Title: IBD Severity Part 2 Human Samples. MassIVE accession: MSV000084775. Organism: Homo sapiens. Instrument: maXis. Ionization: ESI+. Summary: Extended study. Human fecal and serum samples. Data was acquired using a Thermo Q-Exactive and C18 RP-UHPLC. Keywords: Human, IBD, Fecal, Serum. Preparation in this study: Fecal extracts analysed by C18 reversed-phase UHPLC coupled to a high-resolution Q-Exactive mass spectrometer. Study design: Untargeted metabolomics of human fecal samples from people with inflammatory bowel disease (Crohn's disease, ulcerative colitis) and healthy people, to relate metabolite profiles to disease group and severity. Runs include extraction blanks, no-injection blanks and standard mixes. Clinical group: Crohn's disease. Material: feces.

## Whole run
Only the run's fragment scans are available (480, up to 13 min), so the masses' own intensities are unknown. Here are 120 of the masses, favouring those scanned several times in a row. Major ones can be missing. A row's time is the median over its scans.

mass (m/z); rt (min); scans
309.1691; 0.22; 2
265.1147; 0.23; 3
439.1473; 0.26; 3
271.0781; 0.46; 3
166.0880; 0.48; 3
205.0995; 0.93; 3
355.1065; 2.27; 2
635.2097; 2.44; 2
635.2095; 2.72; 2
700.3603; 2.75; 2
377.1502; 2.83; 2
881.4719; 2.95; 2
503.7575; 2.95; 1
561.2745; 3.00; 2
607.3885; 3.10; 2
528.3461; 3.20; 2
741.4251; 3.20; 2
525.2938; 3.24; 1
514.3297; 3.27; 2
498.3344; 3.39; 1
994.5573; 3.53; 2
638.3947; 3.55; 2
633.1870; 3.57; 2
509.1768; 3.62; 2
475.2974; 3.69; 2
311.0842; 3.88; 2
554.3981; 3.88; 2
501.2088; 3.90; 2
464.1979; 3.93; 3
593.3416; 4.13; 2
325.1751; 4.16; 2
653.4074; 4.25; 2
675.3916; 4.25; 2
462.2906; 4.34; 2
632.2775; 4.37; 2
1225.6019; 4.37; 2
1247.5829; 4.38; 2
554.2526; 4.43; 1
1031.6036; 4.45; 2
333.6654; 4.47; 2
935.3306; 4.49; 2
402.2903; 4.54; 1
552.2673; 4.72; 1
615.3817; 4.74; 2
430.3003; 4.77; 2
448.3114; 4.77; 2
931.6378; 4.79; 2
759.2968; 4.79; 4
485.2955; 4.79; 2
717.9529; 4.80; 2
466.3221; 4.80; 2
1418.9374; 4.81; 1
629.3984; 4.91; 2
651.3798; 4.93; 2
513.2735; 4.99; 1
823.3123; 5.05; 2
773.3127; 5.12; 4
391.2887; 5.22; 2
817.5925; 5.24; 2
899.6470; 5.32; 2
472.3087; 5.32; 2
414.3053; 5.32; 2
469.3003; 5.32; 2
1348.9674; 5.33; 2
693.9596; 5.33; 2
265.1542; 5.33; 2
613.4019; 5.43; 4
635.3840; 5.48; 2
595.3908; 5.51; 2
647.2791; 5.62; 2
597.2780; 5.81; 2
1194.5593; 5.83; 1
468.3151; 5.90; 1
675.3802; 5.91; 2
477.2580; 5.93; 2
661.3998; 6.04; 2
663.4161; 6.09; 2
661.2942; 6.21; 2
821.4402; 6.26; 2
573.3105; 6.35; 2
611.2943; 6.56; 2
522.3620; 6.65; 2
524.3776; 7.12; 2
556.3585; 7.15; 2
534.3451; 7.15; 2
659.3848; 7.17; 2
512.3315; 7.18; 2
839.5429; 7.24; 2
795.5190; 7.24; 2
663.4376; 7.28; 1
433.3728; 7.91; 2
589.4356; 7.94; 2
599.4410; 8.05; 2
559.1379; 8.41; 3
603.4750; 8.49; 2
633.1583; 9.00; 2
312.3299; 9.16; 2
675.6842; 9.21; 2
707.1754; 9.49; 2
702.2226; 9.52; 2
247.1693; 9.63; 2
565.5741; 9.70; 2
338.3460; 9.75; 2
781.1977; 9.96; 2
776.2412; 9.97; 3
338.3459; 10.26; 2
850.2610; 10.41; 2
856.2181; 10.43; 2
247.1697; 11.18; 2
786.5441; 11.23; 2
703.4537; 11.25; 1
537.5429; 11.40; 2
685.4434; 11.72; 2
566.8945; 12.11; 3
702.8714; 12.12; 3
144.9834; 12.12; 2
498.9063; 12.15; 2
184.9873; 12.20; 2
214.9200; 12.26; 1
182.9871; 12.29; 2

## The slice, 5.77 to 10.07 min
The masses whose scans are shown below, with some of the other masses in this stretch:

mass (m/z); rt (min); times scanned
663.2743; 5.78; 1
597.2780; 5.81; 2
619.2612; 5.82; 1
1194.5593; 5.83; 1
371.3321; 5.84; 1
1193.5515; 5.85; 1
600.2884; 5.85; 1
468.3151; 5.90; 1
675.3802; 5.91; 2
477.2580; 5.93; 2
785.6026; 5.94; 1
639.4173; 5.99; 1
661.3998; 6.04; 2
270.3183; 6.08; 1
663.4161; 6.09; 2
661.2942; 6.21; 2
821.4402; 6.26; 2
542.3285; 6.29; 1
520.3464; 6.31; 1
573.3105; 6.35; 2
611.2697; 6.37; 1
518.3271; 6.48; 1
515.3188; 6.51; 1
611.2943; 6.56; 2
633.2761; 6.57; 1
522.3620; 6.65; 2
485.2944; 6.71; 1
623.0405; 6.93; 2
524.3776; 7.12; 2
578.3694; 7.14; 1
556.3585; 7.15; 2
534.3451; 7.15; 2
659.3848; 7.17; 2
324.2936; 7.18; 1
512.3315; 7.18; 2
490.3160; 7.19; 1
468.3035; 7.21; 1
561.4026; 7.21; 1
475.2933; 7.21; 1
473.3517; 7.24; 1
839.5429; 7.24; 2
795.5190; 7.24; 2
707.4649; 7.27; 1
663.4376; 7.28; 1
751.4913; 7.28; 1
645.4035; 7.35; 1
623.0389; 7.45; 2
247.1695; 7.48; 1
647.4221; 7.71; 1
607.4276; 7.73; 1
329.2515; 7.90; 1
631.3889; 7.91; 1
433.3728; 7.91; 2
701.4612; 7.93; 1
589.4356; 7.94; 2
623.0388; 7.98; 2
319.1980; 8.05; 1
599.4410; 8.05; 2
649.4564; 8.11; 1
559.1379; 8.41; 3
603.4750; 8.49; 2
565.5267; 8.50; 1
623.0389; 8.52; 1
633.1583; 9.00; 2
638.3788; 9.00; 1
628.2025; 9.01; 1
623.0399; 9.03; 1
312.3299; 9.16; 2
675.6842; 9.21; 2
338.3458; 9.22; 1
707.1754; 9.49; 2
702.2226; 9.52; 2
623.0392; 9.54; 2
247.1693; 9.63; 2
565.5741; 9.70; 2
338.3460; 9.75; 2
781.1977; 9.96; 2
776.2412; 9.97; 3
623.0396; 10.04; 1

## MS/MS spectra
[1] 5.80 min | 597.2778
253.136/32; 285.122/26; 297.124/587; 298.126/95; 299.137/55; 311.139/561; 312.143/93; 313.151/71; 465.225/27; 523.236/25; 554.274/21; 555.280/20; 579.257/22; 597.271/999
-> Likely formula C34H36N4O6 ([M+H]+, ion C34H37N4O6+).
Ranked candidates for C34H36N4O6 [M+H]+: C=CC1=C(C)C(C=c2[nH]c(=Cc3[nH]c(C=C4NC(=O)C(C)=C4C=C)c(C)c3CCC(=O)O)c(CCC(=O)OC)c2C)=NC1=O (in silico): 5%; C=CC1=C(C)C(C=c2[nH]c(=Cc3[nH]c(C=C4NC(=O)C(C)=C4C=C)c(C)c3CCC(=O)OC)c(CCC(=O)O)c2C)=NC1=O (in silico): 5%; other: 90%
Peak assignments: 253.136 = C9H21N2O6+; 285.122 = C16H17N2O3+; 523.236 = C31H31N4O4+ loss of C3H6O2; 597.271 = C34H37N4O6+ (precursor)

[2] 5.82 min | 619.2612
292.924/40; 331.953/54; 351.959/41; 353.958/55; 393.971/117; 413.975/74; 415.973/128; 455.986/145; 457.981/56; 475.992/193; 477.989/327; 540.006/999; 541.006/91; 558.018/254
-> Appears at about the same time as scan 1, and the two masses fit one molecule, C34H36N4O6, as [M+H]+ there and [M+Na]+ here. So this ion is probably C34H36N4NaO6+.

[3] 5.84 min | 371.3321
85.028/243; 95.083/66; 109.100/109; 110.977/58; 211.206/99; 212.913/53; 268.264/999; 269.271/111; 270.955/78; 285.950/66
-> Ion formula C21H43N2O3+; adduct and structure open.
Peak assignments: 85.028 = C4H5O2+; 109.100 = C8H13+; 211.206 = C14H27O+; 268.264 = C17H34NO+

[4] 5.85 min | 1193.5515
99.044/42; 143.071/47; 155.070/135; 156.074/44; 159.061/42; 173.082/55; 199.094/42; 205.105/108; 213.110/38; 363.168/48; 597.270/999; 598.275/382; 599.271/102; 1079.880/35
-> Comes out with scan 1, and together they fit one molecule, C34H36N4O6, as [M+H]+ there and [2M+H]+ here. That would make the ion C68H73N8O12+.

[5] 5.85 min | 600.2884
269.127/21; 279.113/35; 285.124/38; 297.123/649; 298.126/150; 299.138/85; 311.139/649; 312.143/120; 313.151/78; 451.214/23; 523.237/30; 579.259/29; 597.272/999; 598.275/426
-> Ion formula probably C35H39FN3O5+. This ion alone may not settle the call.

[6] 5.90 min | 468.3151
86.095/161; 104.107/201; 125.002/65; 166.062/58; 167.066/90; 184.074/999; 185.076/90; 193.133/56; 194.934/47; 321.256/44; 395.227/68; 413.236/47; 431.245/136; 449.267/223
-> Ion formula C22H47NO7P+; adduct and structure open.
Peak assignments: 86.095 = C5H12N+; 104.107 = C5H14NO+; 166.062 = C5H13NO3P+; 321.256 = C17H38O3P+

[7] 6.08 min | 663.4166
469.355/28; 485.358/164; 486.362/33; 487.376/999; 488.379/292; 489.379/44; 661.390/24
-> Likely formula C35H60O10 ([M+Na]+, ion C35H60NaO10+). Likely class: Steroids and steroid derivatives.

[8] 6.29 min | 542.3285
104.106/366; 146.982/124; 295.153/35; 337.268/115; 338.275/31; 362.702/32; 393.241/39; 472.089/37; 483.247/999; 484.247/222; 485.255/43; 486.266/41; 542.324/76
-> Likely formula C26H50NO7P ([M+Na]+, ion C26H50NNaO7P+). Likely class: Glycerophospholipids.
Peak assignments: 104.106 = C5H14NO+; 483.247 = C23H41NaO7P+ loss of C3H9N; 542.324 = C26H50NNaO7P+ (precursor)

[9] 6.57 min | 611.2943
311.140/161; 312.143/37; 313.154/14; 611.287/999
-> Ion formula C35H39N4O6+; adduct and structure open.

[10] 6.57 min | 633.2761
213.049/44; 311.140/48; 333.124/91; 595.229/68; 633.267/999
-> Likely formula C35H38N4O6 ([M+Na]+, ion C35H38N4NaO6+). This ion alone may not settle the call.

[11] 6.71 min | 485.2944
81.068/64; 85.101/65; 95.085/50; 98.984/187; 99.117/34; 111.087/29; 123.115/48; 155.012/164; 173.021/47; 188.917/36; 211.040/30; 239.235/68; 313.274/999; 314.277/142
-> A weak lead: LPG 16:0, C22H45O9P, [M+H]+. This scan alone may not settle the call.
Peak assignments: 81.068 = C6H9+; 85.101 = C6H13+; 95.085 = C7H11+; 98.984 = H4O4P+; 123.115 = C9H15+; 239.235 = C16H31O+; 313.274 = C19H37O3+

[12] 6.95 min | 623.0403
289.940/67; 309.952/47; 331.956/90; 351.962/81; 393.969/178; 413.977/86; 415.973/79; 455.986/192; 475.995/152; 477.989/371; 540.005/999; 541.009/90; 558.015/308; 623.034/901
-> Likely inorganic or metal-containing ion. This scan alone may not settle the call.

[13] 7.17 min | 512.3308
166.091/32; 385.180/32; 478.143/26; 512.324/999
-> Ion formula probably C31H44NO5+. What was isolated is the M+2 isotope of that ion.

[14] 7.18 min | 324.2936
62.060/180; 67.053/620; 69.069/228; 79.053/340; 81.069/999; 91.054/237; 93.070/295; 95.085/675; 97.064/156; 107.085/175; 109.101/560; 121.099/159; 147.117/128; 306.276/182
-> Likely formula C20H34O2 ([M+NH4]+, ion C20H38NO2+). This scan alone may not settle the call.
Peak assignments: 67.053 = C5H7+; 69.069 = C5H9+; 79.053 = C6H7+; 81.069 = C6H9+; 91.054 = C7H7+; 93.070 = C7H9+; 95.085 = C7H11+; 97.064 = C6H9O+; 107.085 = C8H11+; 109.101 = C8H13+; 121.099 = C9H13+; 147.117 = C11H15+; 306.276 = C20H36NO+ loss of H2O

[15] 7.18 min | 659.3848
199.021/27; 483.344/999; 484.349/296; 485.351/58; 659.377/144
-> Ion formula probably C35H56NaO10+.

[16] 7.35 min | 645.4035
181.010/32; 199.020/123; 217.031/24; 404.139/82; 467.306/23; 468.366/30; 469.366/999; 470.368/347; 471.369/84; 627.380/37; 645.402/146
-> Likely formula C35H58O9 ([M+Na]+, ion C35H58NaO9+).
Peak assignments: 199.020 = C6H8NaO6+

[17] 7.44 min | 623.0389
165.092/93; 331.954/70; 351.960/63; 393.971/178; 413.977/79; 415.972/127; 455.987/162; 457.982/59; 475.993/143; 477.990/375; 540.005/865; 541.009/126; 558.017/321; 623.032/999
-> Likely inorganic or metal-containing ion. This scan alone may not settle the call.

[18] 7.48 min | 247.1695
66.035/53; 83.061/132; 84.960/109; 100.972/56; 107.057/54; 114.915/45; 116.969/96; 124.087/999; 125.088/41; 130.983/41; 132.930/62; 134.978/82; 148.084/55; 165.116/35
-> Ion formula probably C16H23O2+.

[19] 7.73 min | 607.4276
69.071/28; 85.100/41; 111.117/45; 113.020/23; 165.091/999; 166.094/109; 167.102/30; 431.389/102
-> Likely formula C35H58O8 ([M+H]+, ion C35H59O8+). Likely class: Prenol lipids.
Ranked candidates for C35H58O8 [M+H]+: Cc1c(C)c2c(c(C)c1OC1OC(C(=O)O)C(O)C(O)C1O)CCC(C)(CCCC(C)CCCC(C)CCCC(C)C)O2 (in silico): 20%; other: 80%
Peak assignments: 85.100 = C6H13+; 111.117 = C8H15+; 165.091 = C10H13O2+; 431.389 = C29H51O2+

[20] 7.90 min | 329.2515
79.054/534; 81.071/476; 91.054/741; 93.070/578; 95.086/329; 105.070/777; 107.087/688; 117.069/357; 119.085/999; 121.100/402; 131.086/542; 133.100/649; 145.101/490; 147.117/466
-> Ion formula C22H33O2+; adduct and structure open.
Peak assignments: 79.054 = C6H7+; 81.071 = C6H9+; 91.054 = C7H7+; 93.070 = C7H9+; 95.086 = C7H11+; 105.070 = C8H9+; 107.087 = C8H11+; 117.069 = C9H9+; 119.085 = C9H11+; 121.100 = C9H13+; 131.086 = C10H11+; 133.100 = C10H13+; 145.101 = C11H13+; 147.117 = C11H15+

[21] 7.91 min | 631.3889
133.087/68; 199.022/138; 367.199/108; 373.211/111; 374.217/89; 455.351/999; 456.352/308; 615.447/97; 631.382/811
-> Likely formula C34H56O9 ([M+Na]+, ion C34H56NaO9+).
Peak assignments: 367.199 = C16H31O9+; 631.382 = C34H56NaO9+ (precursor)

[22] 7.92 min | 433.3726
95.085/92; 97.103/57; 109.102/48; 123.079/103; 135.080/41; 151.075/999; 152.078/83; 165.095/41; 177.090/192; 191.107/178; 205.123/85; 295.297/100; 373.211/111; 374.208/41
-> Likely formula C28H48O3 ([M+H]+, ion C28H49O3+).
Peak assignments: 95.085 = C7H11+; 109.102 = C8H13+; 123.079 = C8H11O+; 135.080 = C9H11O+; 151.075 = C9H11O2+; 177.090 = C11H13O2+; 191.107 = C12H15O2+; 205.123 = C13H17O2+; 295.297 = C20H39O+

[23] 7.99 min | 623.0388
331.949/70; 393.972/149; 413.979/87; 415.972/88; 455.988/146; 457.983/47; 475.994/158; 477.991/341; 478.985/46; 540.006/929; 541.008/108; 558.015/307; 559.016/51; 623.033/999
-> Likely inorganic or metal-containing ion. This scan alone may not settle the call.

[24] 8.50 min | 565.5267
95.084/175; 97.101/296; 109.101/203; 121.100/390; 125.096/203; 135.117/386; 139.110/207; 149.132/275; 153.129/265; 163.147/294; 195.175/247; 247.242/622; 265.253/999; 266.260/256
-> Ion formula probably C36H69O4+. This scan alone may not settle the call.
Peak assignments: 95.084 = C7H11+; 97.101 = C7H13+; 109.101 = C8H13+; 121.100 = C9H13+; 125.096 = C8H13O+; 135.117 = C10H15+; 139.110 = C9H15O+; 149.132 = C11H17+; 163.147 = C12H19+; 195.175 = C13H23O+; 247.242 = C18H31+; 265.253 = C18H33O+

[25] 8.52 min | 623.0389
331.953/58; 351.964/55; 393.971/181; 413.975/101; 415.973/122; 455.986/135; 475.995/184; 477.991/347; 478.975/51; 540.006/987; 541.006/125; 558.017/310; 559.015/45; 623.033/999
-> Likely inorganic or metal-containing ion. This scan alone may not settle the call.

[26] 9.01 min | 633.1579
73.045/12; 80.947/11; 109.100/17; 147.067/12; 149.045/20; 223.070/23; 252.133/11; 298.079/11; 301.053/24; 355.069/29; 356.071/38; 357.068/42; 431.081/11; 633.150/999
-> Likely siloxane background ion. This scan alone may not settle the call.

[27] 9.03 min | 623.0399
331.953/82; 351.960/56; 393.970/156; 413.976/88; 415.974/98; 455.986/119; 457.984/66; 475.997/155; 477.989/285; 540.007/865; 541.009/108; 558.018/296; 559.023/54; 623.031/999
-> Likely inorganic or metal-containing ion. This scan alone may not settle the call.

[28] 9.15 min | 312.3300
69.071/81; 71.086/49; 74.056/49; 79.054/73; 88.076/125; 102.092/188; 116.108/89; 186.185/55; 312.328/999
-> Likely formula C20H41NO ([M+H]+, ion C20H42NO+).
Ranked candidates for C20H41NO [M+H]+: Icosanamide, CCCCCCCCCCCCCCCCCCCC(N)=O: 17%; other: 83%
Peak assignments: 69.071 = C5H9+; 71.086 = C5H11+; 79.054 = C6H7+; 88.076 = C4H10NO+; 102.092 = C5H12NO+; 116.108 = C6H14NO+; 186.185 = C11H24NO+; 312.328 = C20H42NO+ (precursor)

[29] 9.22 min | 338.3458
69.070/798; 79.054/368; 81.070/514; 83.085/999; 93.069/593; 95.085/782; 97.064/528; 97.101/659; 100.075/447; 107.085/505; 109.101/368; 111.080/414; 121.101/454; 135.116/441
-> Likely the lipid FA 22:1 amide (C22H43NO, [M+H]+).
Peak assignments: 69.070 = C5H9+; 79.054 = C6H7+; 81.070 = C6H9+; 83.085 = C6H11+; 93.069 = C7H9+; 95.085 = C7H11+; 97.064 = C6H9O+; 97.101 = C7H13+; 100.075 = C5H10NO+; 107.085 = C8H11+; 109.101 = C8H13+; 111.080 = C7H11O+; 121.101 = C9H13+; 135.116 = C10H15+

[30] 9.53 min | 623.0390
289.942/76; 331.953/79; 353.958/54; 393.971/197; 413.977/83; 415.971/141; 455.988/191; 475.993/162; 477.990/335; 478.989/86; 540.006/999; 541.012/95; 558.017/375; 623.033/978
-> Likely inorganic or metal-containing ion. This scan alone may not settle the call.

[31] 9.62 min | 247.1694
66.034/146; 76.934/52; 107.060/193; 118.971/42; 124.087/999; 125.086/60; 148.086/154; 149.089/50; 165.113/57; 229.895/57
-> Ion formula probably C12H19N6+.
Peak assignments: 66.034 = C4H4N+; 107.060 = C6H7N2+; 124.087 = C6H10N3+; 148.086 = C8H10N3+ loss of C4H9N3; 165.113 = C8H13N4+ loss of C4H6N2

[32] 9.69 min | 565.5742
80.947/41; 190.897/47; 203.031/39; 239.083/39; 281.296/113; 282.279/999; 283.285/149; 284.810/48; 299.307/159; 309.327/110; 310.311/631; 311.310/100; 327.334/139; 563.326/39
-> [M+H]+ of C36H72N2O2; a weak lead is N-[2-(hexadecanoylamino)ethyl]octadecanamide, CCCCCCCCCCCCCCCCCC(=O)NCCNC(=O)CCCCCCCCCCCCCCC or something close to it. This scan alone may not settle the call.
Peak assignments: 281.296 = C18H37N2+; 282.279 = C18H36NO+; 299.307 = C18H39N2O+; 309.327 = C20H41N2+; 310.311 = C20H40NO+; 327.334 = C20H43N2O+

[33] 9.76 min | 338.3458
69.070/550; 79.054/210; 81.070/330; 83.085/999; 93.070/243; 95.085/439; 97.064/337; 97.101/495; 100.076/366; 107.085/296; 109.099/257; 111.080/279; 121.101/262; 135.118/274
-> Likely the lipid FA 22:1 amide (C22H43NO, [M+H]+).
Peak assignments: 69.070 = C5H9+; 79.054 = C6H7+; 81.070 = C6H9+; 83.085 = C6H11+; 93.070 = C7H9+; 95.085 = C7H11+; 97.064 = C6H9O+; 97.101 = C7H13+; 100.076 = C5H10NO+; 107.085 = C8H11+; 109.099 = C8H13+; 111.080 = C7H11O+; 121.101 = C9H13+

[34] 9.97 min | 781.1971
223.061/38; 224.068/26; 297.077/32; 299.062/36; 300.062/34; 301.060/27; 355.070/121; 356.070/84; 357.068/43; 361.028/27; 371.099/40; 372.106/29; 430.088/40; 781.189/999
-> Likely siloxane background ion. This scan alone may not settle the call.

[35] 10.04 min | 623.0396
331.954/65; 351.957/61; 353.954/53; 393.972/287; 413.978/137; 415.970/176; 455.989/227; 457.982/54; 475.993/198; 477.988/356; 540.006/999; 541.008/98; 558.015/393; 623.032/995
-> Likely inorganic or metal-containing ion. This scan alone may not settle the call.

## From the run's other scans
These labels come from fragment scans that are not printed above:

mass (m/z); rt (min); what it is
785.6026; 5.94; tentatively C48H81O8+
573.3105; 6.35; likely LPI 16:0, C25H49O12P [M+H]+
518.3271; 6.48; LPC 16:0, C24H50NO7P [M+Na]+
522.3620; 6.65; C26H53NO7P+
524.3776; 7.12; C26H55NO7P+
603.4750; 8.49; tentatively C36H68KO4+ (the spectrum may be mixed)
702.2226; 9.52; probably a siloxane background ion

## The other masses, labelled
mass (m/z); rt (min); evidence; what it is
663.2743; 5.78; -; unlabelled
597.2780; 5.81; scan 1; probably C34H36N4O6 [M+H]+
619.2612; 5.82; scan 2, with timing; probably [M+Na]+ of the molecule that gives 597.2780 (C34H36N4O6)
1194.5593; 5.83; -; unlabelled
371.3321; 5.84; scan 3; C21H43N2O3+
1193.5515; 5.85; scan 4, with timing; probably [2M+H]+ of the molecule that gives 597.2780 (C34H36N4O6)
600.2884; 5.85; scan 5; tentatively C35H39FN3O5+
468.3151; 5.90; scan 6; C22H47NO7P+
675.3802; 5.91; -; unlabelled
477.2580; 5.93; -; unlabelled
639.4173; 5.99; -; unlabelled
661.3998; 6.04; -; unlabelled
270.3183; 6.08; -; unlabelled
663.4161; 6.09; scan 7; probably C35H60O10 [M+Na]+
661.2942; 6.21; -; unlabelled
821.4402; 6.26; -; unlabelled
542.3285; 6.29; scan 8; probably C26H50NO7P [M+Na]+
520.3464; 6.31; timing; probably [M+H]+ of the molecule that gives 542.3285 (C26H50NO7P)
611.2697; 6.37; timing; probably [M+K]+ of the molecule that gives 573.3105 (likely LPI 16:0)
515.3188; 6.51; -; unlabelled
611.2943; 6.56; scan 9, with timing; probably [M+H]+ of the molecule that gives 633.2761 (C35H38N4O6)
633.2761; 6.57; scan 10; probably C35H38N4O6 [M+Na]+
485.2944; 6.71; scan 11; tentatively LPG 16:0, C22H45O9P [M+H]+
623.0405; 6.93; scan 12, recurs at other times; probably an inorganic or metal-containing ion (perhaps background, or a peak's tail)
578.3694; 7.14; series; likely a PEG-type polymer or detergent, one of a series 44.026 Da apart in neutral mass
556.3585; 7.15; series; likely a PEG-type polymer or detergent, one of a series 44.026 Da apart in neutral mass
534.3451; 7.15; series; likely a PEG-type polymer or detergent, one of a series 44.026 Da apart in neutral mass
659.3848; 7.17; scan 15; tentatively C35H56NaO10+
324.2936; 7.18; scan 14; probably C20H34O2 [M+NH4]+
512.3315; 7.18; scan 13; perhaps an isotope peak of C31H44NO5+, in a PEG-type series, so probably a contaminant
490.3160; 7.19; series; likely a PEG-type polymer or detergent, one of a series 44.026 Da apart in neutral mass
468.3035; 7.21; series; likely a PEG-type polymer or detergent, one of a series 44.026 Da apart in neutral mass
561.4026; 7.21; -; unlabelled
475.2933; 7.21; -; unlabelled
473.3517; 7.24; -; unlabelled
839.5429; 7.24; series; likely a PEG-type polymer or detergent, one of a series 44.026 Da apart in neutral mass
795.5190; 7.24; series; likely a PEG-type polymer or detergent, one of a series 44.026 Da apart in neutral mass
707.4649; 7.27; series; likely a PEG-type polymer or detergent, one of a series 44.026 Da apart in neutral mass
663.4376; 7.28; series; likely a PEG-type polymer or detergent, one of a series 44.026 Da apart in neutral mass
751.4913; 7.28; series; likely a PEG-type polymer or detergent, one of a series 44.026 Da apart in neutral mass
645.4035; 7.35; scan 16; probably C35H58O9 [M+Na]+
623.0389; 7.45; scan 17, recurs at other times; probably an inorganic or metal-containing ion (perhaps background, or a peak's tail)
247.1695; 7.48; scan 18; tentatively C16H23O2+
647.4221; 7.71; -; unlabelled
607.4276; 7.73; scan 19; probably C35H58O8 [M+H]+
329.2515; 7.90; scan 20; C22H33O2+
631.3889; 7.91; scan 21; probably C34H56O9 [M+Na]+
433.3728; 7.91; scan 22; probably C28H48O3 [M+H]+
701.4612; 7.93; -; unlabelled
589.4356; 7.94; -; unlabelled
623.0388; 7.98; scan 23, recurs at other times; probably an inorganic or metal-containing ion (perhaps background, or a peak's tail)
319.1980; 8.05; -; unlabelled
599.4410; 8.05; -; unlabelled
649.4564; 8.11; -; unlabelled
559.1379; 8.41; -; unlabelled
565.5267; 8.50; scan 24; tentatively C36H69O4+
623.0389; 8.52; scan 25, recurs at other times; probably an inorganic or metal-containing ion (perhaps background, or a peak's tail)
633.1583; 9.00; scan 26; probably a siloxane background ion
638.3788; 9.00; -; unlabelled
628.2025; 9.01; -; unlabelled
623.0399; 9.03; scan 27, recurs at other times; probably an inorganic or metal-containing ion (perhaps background, or a peak's tail)
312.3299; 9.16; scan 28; probably C20H41NO [M+H]+
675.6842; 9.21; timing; probably [2M+H]+ of the molecule that gives 338.3458 (likely FA 22:1 amide), usually a lab contaminant
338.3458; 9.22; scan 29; likely FA 22:1 amide, C22H43NO [M+H]+, usually a lab contaminant
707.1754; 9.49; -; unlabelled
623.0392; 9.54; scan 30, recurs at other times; probably an inorganic or metal-containing ion (perhaps background, or a peak's tail)
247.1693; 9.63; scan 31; tentatively C12H19N6+
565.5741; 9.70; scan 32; tentatively N-[2-(hexadecanoylamino)ethyl]octadecanamide or an isomer, C36H72N2O2 [M+H]+, usually a lab contaminant
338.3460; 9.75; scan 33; likely FA 22:1 amide, C22H43NO [M+H]+, usually a lab contaminant
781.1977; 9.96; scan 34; probably a siloxane background ion
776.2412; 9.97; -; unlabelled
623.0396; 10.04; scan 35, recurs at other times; probably an inorganic or metal-containing ion (perhaps background, or a peak's tail)

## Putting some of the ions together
- At 5.81 min, 3 masses probably come from one molecule, C34H36N4O6: 597.2780 [M+H]+, 619.2612 [M+Na]+ and 1193.5515 [2M+H]+.
- At 6.29 min, 2 masses probably come from one molecule, C26H50NO7P: 542.3285 [M+Na]+ and 520.3464 [M+H]+.
- At 6.35 min, 2 masses probably come from one molecule, likely LPI 16:0 (C25H49O12P): 573.3105 [M+H]+ and 611.2697 [M+K]+.
- At 6.57 min, 2 masses probably come from one molecule, C35H38N4O6: 633.2761 [M+Na]+ and 611.2943 [M+H]+.
- At 9.22 min, 2 masses probably come from one molecule, likely FA 22:1 amide (C22H43NO), usually a lab contaminant: 338.3458 [M+H]+ and 675.6842 [2M+H]+.